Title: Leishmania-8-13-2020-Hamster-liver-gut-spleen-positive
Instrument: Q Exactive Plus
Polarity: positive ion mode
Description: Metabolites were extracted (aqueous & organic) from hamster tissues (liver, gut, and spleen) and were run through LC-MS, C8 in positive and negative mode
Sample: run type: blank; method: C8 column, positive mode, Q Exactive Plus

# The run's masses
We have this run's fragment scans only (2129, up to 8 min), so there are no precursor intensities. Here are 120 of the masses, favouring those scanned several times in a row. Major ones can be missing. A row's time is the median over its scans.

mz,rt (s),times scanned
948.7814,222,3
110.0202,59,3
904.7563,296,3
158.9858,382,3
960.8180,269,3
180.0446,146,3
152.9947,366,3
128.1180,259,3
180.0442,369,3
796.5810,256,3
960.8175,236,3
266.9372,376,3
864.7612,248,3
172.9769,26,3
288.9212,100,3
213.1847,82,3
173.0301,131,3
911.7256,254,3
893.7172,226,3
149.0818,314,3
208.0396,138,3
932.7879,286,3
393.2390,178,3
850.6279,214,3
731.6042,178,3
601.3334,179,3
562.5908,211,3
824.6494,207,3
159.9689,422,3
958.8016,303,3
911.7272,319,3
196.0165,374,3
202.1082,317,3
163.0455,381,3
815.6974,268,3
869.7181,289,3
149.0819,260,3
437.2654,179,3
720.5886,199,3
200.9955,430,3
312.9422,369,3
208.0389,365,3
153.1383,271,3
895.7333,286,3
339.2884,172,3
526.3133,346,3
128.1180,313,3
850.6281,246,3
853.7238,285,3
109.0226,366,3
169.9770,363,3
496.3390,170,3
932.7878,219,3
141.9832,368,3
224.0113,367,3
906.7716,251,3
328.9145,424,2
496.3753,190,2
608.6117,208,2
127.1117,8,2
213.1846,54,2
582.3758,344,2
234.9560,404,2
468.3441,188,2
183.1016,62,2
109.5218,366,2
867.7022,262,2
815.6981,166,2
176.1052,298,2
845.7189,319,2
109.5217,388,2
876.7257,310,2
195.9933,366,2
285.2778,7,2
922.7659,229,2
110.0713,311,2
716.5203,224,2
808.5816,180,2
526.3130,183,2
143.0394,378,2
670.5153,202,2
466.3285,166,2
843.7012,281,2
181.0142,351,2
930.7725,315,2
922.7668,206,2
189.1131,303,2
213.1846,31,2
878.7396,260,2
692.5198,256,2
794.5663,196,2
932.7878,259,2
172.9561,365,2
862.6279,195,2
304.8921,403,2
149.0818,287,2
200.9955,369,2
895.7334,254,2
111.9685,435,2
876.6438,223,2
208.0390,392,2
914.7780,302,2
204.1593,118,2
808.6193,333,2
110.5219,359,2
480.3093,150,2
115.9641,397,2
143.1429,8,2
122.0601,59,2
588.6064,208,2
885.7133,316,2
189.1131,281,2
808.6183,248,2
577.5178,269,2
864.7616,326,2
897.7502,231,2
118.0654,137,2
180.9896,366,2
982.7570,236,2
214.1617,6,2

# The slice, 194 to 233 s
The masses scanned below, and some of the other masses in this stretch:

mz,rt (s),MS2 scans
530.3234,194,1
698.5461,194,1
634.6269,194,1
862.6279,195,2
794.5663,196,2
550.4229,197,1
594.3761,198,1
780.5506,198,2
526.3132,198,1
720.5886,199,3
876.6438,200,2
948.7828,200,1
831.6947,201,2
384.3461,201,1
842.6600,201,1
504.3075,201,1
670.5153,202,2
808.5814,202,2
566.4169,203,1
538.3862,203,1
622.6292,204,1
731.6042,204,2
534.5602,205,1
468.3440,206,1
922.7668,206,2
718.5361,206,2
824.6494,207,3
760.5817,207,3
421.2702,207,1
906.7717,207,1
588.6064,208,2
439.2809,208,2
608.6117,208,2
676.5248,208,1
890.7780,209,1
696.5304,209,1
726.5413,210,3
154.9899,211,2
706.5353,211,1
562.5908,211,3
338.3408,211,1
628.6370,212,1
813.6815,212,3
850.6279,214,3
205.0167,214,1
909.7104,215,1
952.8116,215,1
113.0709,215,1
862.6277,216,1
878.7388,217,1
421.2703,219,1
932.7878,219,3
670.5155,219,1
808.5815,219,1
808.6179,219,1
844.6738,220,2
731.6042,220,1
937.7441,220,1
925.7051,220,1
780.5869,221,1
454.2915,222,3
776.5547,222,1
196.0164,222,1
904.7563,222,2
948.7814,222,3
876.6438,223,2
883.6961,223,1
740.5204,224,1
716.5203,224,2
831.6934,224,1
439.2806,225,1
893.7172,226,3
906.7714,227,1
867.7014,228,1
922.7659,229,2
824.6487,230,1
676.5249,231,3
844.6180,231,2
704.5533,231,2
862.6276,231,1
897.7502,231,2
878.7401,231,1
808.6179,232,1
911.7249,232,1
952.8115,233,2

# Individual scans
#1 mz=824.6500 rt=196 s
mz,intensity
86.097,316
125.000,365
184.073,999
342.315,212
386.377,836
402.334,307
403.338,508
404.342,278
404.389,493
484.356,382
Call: [M+H]+ of PC O-40:4, C48H90NO7P (rule-based lipid annotation).
Peak formulas, by exact mass: 86.097 = C5H12N+; 125.000 = C2H6O4P+; 184.073 = C5H15NO4P+; 403.338 = C30H43+; 404.389 = C27H50NO+; 484.356 = C27H51NO4P+

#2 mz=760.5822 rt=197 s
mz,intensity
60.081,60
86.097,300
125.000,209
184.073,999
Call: Lipid: PC 34:1 (C42H82NO8P, [M+H]+).
Peak formulas, by exact mass: 60.081 = C3H10N+; 86.097 = C5H12N+; 125.000 = C2H6O4P+; 184.073 = C5H15NO4P+

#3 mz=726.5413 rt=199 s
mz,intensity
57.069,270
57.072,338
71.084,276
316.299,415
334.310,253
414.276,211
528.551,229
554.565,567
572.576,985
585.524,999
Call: Best ion formula, uncertain: C41H77NO7P+. Estimated probability 0.83. Likely class: Glycerophospholipids. This scan alone may not settle the call.
Peak formulas, by exact mass: 528.551 = C37H70N+ (loss of C4H7O7P); 572.576 = C39H74NO+ (loss of C2H3O6P); 585.524 = C39H69O3+ (loss of C2H8NO4P)

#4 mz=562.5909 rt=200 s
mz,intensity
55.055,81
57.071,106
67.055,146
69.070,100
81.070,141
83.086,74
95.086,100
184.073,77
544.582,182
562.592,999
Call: Level 4: C38H76NO+.
Peak formulas, by exact mass: 55.055 = C4H7+; 57.071 = C4H9+; 67.055 = C5H7+; 69.070 = C5H9+; 81.070 = C6H9+; 83.086 = C6H11+; 95.086 = C7H11+; 544.582 = C38H74N+ (loss of H2O); 562.592 = C38H76NO+ precursor

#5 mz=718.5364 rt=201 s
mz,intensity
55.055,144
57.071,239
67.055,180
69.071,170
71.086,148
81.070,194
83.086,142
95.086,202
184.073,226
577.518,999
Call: Ion formula C39H77NO8P+; adduct and structure open. Estimated probability 1.00. Likely class: Glycerophospholipids.
Peak formulas, by exact mass: 55.055 = C4H7+; 57.071 = C4H9+; 67.055 = C5H7+; 69.071 = C5H9+; 71.086 = C5H11+; 81.070 = C6H9+; 83.086 = C6H11+; 95.086 = C7H11+; 184.073 = C5H15NO4P+; 577.518 = C37H69O4+ (loss of C2H8NO4P)

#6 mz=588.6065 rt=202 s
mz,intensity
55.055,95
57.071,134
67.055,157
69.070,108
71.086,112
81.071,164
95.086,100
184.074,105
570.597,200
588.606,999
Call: Formula candidates: C40H78NO+, score 0.83. Assuming C40H78NO+: assigned ions: 570.597 C40H76N+, 95.086 C7H11+, 81.071 C6H9+, 71.086 C5H11+, 69.070 C5H9+, 67.055 C5H7+, 57.071 C4H9+, 55.055 C4H7+. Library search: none.

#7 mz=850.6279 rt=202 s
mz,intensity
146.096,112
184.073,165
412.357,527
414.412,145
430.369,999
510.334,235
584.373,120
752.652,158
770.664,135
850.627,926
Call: Losses from the precursor: HPO3 to 770.664. Small ions: 146.096 C10H12N+. No confident formula. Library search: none.

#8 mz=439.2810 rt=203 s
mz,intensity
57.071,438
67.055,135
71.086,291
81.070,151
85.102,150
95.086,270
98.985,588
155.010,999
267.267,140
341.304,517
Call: Tentatively the lipid LPA 18:0 (C21H43O7P, [M+H]+). Estimated probability 0.58.
Peak formulas, by exact mass: 57.071 = C4H9+; 67.055 = C5H7+; 71.086 = C5H11+; 81.070 = C6H9+; 85.102 = C6H13+; 95.086 = C7H11+; 98.985 = H4O4P+; 155.010 = C3H8O5P+

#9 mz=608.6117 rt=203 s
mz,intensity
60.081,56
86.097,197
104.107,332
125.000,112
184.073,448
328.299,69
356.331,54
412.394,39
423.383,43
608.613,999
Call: Small ions: 104.107 C5H14NO+, 86.097 C5H12N+, 60.081 C3H10N+. No confident formula. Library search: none.

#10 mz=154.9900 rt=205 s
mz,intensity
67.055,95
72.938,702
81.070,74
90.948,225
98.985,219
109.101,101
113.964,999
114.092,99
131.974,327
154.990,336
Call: Reads as inorganic or metal-containing ion. Estimated probability 0.80.

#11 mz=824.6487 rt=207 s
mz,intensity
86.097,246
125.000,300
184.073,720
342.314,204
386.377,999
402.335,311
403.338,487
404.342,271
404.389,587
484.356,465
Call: Level 3: PC O-40:4 | C48H90NO7P | [M+H]+.
Peak formulas, by exact mass: 86.097 = C5H12N+; 125.000 = C2H6O4P+; 184.073 = C5H15NO4P+; 403.338 = C30H43+; 404.389 = C27H50NO+; 484.356 = C27H51NO4P+

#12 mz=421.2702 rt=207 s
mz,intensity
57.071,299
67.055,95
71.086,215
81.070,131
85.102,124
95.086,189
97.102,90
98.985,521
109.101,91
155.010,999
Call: Best ion formula, uncertain: C21H42O6P+. Estimated probability 0.74. Likely class: Glycerophospholipids.
Chance of each structure for C21H41O6P [M+H]+: CPA(18:0/0:0), CCCCCCCCCCCCCCCCCC(=O)OCC1COP(=O)(O)O1: 41%; something else: 59%
Peak formulas, by exact mass: 57.071 = C4H9+; 67.055 = C5H7+; 71.086 = C5H11+; 81.070 = C6H9+; 85.102 = C6H13+; 95.086 = C7H11+; 97.102 = C7H13+; 98.985 = H4O4P+; 109.101 = C8H13+; 155.010 = C3H8O5P+

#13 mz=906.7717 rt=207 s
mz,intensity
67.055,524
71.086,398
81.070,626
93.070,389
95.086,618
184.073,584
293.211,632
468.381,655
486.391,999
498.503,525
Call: Small ions: 95.086 C7H11+, 93.070 C7H9+, 81.070 C6H9+, 71.086 C5H11+, 67.055 C5H7+. No confident formula. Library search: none.

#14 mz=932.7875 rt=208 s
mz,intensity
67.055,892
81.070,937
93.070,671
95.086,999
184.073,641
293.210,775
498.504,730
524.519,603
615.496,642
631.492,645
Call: Small ions: 95.086 C7H11+, 93.070 C7H9+, 81.070 C6H9+, 67.055 C5H7+. No confident formula. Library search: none.

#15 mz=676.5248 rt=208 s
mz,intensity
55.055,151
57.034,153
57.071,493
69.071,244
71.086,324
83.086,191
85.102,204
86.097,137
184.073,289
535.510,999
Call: Best ion formula, uncertain: C37H75NO7P+. Estimated probability 0.80. Likely class: Glycerophospholipids.
Peak formulas, by exact mass: 55.055 = C4H7+; 57.034 = C3H5O+; 57.071 = C4H9+; 69.071 = C5H9+; 71.086 = C5H11+; 83.086 = C6H11+; 85.102 = C6H13+; 86.097 = C5H12N+; 184.073 = C5H15NO4P+; 535.510 = C35H67O3+ (loss of C2H8NO4P)

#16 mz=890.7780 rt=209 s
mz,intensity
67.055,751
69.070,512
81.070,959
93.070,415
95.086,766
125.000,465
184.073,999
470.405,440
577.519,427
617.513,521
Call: Small ions: 95.086 C7H11+, 93.070 C7H9+, 81.070 C6H9+, 69.070 C5H9+, 67.055 C5H7+. No confident formula. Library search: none.

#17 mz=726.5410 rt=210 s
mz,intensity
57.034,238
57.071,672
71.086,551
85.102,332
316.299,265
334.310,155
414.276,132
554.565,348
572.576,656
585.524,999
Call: Best ion formula, uncertain: C41H77NO7P+. Estimated probability 0.84.
Peak formulas, by exact mass: 57.034 = C3H5O+; 57.071 = C4H9+; 71.086 = C5H11+; 85.102 = C6H13+; 572.576 = C39H74NO+ (loss of C2H3O6P); 585.524 = C39H69O3+ (loss of C2H8NO4P)

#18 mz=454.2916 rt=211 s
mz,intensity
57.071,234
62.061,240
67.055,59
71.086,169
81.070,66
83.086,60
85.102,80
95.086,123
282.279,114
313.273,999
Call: Ion formula C21H45NO7P+; adduct and structure open.

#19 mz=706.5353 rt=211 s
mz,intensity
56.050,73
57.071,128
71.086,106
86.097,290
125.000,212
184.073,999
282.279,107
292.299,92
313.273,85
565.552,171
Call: Lipid: PC 30:0 (C38H76NO8P, [M+H]+).
Peak formulas, by exact mass: 56.050 = C3H6N+; 57.071 = C4H9+; 71.086 = C5H11+; 86.097 = C5H12N+; 125.000 = C2H6O4P+; 184.073 = C5H15NO4P+; 313.273 = C19H37O3+

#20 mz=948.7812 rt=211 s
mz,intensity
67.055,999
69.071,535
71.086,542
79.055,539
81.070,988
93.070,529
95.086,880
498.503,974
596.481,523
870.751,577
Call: Small ions: 95.086 C7H11+, 93.070 C7H9+, 81.070 C6H9+, 79.055 C6H7+, 71.086 C5H11+, 69.071 C5H9+, 67.055 C5H7+. No confident formula. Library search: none.

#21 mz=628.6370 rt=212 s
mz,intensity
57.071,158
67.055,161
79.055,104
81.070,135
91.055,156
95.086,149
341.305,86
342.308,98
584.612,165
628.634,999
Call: Formula candidates: C43H82NO+, score 0.74. Assuming C43H82NO+: fragment formulas: 584.612 C41H78N+, 95.086 C7H11+, 91.055 C7H7+, 81.070 C6H9+, 79.055 C6H7+, 67.055 C5H7+, 57.071 C4H9+. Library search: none.

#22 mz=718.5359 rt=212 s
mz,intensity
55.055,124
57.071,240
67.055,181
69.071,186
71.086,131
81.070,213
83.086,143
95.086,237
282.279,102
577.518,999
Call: Ion formula C39H77NO8P+; adduct and structure open. Estimated probability 1.00. Likely class: Glycerophospholipids.
Peak formulas, by exact mass: 55.055 = C4H7+; 57.071 = C4H9+; 67.055 = C5H7+; 69.071 = C5H9+; 71.086 = C5H11+; 81.070 = C6H9+; 83.086 = C6H11+; 95.086 = C7H11+; 282.279 = C18H36NO+

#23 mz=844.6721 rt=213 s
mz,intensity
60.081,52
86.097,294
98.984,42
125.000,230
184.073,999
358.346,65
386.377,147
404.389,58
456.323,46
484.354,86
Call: Level 3: PC 40:1 | C48H94NO8P | [M+H]+.
Peak formulas, by exact mass: 60.081 = C3H10N+; 86.097 = C5H12N+; 98.984 = H4O4P+; 125.000 = C2H6O4P+; 184.073 = C5H15NO4P+; 358.346 = C25H44N+; 404.389 = C27H50NO+

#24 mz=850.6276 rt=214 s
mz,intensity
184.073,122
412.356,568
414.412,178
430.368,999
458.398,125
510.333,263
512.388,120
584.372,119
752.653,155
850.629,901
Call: Losses from the precursor: H3PO4 to 752.653. No confident formula. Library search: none.

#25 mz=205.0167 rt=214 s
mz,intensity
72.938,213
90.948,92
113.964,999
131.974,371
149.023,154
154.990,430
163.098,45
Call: Reads as inorganic or metal-containing ion. Estimated probability 0.80.

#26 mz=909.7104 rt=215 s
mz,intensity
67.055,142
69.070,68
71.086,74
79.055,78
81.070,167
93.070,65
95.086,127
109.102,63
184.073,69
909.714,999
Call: Small ions: 109.102 C8H13+, 95.086 C7H11+, 93.070 C7H9+, 81.070 C6H9+, 79.055 C6H7+, 71.086 C5H11+, 69.070 C5H9+, 67.055 C5H7+. No confident formula. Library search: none.

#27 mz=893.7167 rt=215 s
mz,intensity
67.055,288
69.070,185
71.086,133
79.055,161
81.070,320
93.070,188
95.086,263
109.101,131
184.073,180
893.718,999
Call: Small ions: 109.101 C8H13+, 95.086 C7H11+, 93.070 C7H9+, 81.070 C6H9+, 79.055 C6H7+, 71.086 C5H11+, 69.070 C5H9+, 67.055 C5H7+. No confident formula. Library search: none.

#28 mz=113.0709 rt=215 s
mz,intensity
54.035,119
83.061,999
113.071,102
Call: Ion formula C5H9N2O+; adduct and structure open. Estimated probability 1.00.
Chance of each structure for C5H8N2O [M+H]+: 2H-pyrimidin-1-ylmethanol, OCN1C=CC=NC1: 24%; N#CCCN1COC1 (in silico): 3%; something else: 73%
Peak formulas, by exact mass: 54.035 = C3H4N+ (loss of C2H5NO); 83.061 = C4H7N2+ (loss of CH2O); 113.071 = C5H9N2O+ precursor

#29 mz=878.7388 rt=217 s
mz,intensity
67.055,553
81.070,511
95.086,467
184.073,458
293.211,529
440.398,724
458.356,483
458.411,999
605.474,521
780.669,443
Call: Small ions: 95.086 C7H11+, 81.070 C6H9+, 67.055 C5H7+. No confident formula. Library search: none.

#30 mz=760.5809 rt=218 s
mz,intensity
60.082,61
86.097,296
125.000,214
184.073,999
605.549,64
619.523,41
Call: [M+H]+ of PC 34:1, C42H82NO8P (rule-based lipid annotation).
Peak formulas, by exact mass: 60.082 = C3H10N+; 86.097 = C5H12N+; 125.000 = C2H6O4P+; 184.073 = C5H15NO4P+; 619.523 = C39H72O3P+

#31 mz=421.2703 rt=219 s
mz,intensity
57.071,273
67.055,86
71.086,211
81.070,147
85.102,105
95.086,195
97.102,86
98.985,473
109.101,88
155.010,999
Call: Best ion formula, uncertain: C21H42O6P+. Estimated probability 0.74. Likely class: Glycerophospholipids.
Chance of each structure for C21H41O6P [M+H]+: CPA(18:0/0:0), CCCCCCCCCCCCCCCCCC(=O)OCC1COP(=O)(O)O1: 41%; something else: 59%
Peak formulas, by exact mass: 57.071 = C4H9+; 67.055 = C5H7+; 71.086 = C5H11+; 81.070 = C6H9+; 85.102 = C6H13+; 95.086 = C7H11+; 97.102 = C7H13+; 98.985 = H4O4P+; 109.101 = C8H13+; 155.010 = C3H8O5P+

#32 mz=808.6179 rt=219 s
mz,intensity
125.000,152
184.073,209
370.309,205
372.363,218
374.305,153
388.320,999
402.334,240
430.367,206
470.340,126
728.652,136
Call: No confident formula. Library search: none.

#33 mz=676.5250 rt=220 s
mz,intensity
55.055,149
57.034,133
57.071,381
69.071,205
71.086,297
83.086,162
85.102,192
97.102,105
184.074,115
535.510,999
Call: Best ion formula, uncertain: C37H75NO7P+. Estimated probability 0.80. Likely class: Glycerophospholipids.
Peak formulas, by exact mass: 55.055 = C4H7+; 57.034 = C3H5O+; 57.071 = C4H9+; 69.071 = C5H9+; 71.086 = C5H11+; 83.086 = C6H11+; 85.102 = C6H13+; 97.102 = C7H13+; 184.074 = C5H15NO4P+; 535.510 = C35H67O3+ (loss of C2H8NO4P)

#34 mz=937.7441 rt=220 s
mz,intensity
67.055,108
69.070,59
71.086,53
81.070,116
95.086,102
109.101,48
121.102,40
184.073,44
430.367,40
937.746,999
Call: Small ions: 121.102 C9H13+, 109.101 C8H13+, 95.086 C7H11+, 81.070 C6H9+, 71.086 C5H11+, 69.070 C5H9+, 67.055 C5H7+. No confident formula. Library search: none.

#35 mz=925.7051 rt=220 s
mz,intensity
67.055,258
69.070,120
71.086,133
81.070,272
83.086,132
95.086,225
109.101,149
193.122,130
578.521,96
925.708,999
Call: Small ions: 109.101 C8H13+, 95.086 C7H11+, 83.086 C6H11+, 81.070 C6H9+, 71.086 C5H11+, 69.070 C5H9+, 67.055 C5H7+. No confident formula. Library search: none.

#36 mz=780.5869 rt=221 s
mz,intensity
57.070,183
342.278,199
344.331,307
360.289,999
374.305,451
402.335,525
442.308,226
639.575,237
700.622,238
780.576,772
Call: Best ion formula, uncertain: C45H83NO7P+. This scan alone may not settle the call.

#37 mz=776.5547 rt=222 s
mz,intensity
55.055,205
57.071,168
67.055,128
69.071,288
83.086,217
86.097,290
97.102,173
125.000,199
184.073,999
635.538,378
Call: Best ion formula, uncertain: C45H79NO7P+. This scan alone may not settle the call. Estimated probability 0.79.
Peak formulas, by exact mass: 55.055 = C4H7+; 57.071 = C4H9+; 67.055 = C5H7+; 69.071 = C5H9+; 83.086 = C6H11+; 86.097 = C5H12N+; 97.102 = C7H13+; 125.000 = C2H6O4P+; 184.073 = C5H15NO4P+

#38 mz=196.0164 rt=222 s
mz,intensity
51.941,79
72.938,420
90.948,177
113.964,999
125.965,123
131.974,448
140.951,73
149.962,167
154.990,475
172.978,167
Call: Reads as inorganic or metal-containing ion. Estimated probability 0.80.

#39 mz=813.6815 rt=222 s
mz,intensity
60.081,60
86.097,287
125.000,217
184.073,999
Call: SM 42:2;O2, C47H93N2O6P, [M+H]+; sphingomyelin by its class-specific fragments.
Peak formulas, by exact mass: 60.081 = C3H10N+; 86.097 = C5H12N+; 125.000 = C2H6O4P+; 184.073 = C5H15NO4P+

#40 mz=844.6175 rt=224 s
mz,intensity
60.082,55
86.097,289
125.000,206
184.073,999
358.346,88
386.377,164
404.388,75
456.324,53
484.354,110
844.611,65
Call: ether phosphatidylcholine; PC O-42:8; C50H86NO7P; [M+H]+.
Peak formulas, by exact mass: 60.082 = C3H10N+; 86.097 = C5H12N+; 125.000 = C2H6O4P+; 184.073 = C5H15NO4P+; 358.346 = C25H44N+; 404.388 = C27H50NO+; 456.324 = C25H47NO4P+

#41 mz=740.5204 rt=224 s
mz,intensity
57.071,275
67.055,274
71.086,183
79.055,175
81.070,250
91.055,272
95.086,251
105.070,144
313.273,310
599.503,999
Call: [M+H]+ of PE 36:4, C41H74NO8P (rule-based lipid annotation).
Peak formulas, by exact mass: 57.071 = C4H9+; 67.055 = C5H7+; 71.086 = C5H11+; 79.055 = C6H7+; 81.070 = C6H9+; 91.055 = C7H7+; 95.086 = C7H11+; 105.070 = C8H9+; 599.503 = C39H67O4+ (loss of C2H8NO4P)

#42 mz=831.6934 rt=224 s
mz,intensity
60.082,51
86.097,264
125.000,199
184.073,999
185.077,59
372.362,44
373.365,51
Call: Ion formula C47H96N2O7P+; adduct and structure open. Another ion of the same compound would help confirm this. Estimated probability 0.92.
Peak formulas, by exact mass: 60.082 = C3H10N+; 86.097 = C5H12N+; 125.000 = C2H6O4P+; 184.073 = C5H15NO4P+

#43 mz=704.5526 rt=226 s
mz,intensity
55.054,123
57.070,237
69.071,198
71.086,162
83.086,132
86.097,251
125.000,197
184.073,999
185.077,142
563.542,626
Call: [M+H]+ of PE O-34:1, C39H78NO7P. Estimated probability 0.93.
Peak formulas, by exact mass: 55.054 = C4H7+; 57.070 = C4H9+; 69.071 = C5H9+; 71.086 = C5H11+; 83.086 = C6H11+; 86.097 = C5H12N+; 125.000 = C2H6O4P+; 184.073 = C5H15NO4P+; 563.542 = C37H71O3+ (loss of C2H8NO4P)

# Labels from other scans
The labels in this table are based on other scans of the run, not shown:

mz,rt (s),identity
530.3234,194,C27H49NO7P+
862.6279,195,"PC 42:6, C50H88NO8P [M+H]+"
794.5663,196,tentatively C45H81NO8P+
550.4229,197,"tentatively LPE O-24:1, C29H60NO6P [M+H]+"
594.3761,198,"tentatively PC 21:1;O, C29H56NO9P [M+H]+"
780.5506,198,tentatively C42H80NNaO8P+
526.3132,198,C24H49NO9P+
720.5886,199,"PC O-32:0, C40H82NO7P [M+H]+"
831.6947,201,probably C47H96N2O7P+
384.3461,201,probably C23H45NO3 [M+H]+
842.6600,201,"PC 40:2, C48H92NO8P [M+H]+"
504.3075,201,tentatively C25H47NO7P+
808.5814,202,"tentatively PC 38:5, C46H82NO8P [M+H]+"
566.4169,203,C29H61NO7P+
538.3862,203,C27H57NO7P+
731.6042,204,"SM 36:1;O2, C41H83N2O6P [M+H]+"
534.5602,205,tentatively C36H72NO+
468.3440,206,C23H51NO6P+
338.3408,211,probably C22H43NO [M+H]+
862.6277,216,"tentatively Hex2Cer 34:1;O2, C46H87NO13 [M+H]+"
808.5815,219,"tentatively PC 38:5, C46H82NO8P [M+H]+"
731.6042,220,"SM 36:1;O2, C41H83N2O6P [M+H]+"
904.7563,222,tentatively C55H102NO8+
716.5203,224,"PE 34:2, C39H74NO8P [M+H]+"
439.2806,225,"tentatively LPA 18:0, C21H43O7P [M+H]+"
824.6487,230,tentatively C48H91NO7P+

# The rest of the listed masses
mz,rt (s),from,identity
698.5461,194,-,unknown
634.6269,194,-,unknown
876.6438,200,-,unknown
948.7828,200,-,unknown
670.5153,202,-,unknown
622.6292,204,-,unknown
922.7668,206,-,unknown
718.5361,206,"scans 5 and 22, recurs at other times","C39H77NO8P+ (perhaps background, or a peak's tail)"
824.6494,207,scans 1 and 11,"PC O-40:4, C48H90NO7P [M+H]+"
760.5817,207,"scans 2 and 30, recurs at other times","PC 34:1, C42H82NO8P [M+H]+ (perhaps background, or a peak's tail)"
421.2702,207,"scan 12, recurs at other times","tentatively C21H42O6P+ (perhaps background, or a peak's tail)"
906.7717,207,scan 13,unknown
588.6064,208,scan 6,unknown
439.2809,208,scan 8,"tentatively LPA 18:0, C21H43O7P [M+H]+"
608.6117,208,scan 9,unknown
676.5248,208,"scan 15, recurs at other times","tentatively C37H75NO7P+ (perhaps background, or a peak's tail)"
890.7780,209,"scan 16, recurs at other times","unknown (perhaps background, or a peak's tail)"
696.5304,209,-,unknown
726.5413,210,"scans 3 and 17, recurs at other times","tentatively C41H77NO7P+ (perhaps background, or a peak's tail)"
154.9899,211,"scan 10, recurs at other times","probably an inorganic or metal-containing ion (perhaps background, or a peak's tail)"
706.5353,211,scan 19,"PC 30:0, C38H76NO8P [M+H]+"
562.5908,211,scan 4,C38H76NO+
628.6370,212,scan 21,unknown
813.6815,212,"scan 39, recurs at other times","SM 42:2;O2, C47H93N2O6P [M+H]+ (perhaps background, or a peak's tail)"
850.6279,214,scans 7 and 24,unknown
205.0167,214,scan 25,probably an inorganic or metal-containing ion
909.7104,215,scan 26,unknown
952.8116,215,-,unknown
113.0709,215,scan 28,C5H9N2O+
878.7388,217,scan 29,unknown
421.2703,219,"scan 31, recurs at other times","tentatively C21H42O6P+ (perhaps background, or a peak's tail)"
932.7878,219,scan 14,unknown
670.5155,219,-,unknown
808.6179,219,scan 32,unknown
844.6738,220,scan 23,"PC 40:1, C48H94NO8P [M+H]+"
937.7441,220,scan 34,unknown
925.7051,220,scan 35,unknown
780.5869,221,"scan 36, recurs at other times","tentatively C45H83NO7P+ (perhaps background, or a peak's tail)"
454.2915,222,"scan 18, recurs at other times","probably C21H45NO7P+ (perhaps background, or a peak's tail)"
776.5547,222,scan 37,tentatively C45H79NO7P+
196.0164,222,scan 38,probably an inorganic or metal-containing ion
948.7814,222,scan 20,unknown
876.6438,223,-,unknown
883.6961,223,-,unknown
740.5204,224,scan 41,"PE 36:4, C41H74NO8P [M+H]+"
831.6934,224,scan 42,probably C47H96N2O7P+
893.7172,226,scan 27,unknown
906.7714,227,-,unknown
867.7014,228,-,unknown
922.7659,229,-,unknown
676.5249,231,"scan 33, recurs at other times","tentatively C37H75NO7P+ (perhaps background, or a peak's tail)"
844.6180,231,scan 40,"PC O-42:8, C50H86NO7P [M+H]+"
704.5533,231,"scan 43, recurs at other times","PE O-34:1, C39H78NO7P [M+H]+ (perhaps background, or a peak's tail)"
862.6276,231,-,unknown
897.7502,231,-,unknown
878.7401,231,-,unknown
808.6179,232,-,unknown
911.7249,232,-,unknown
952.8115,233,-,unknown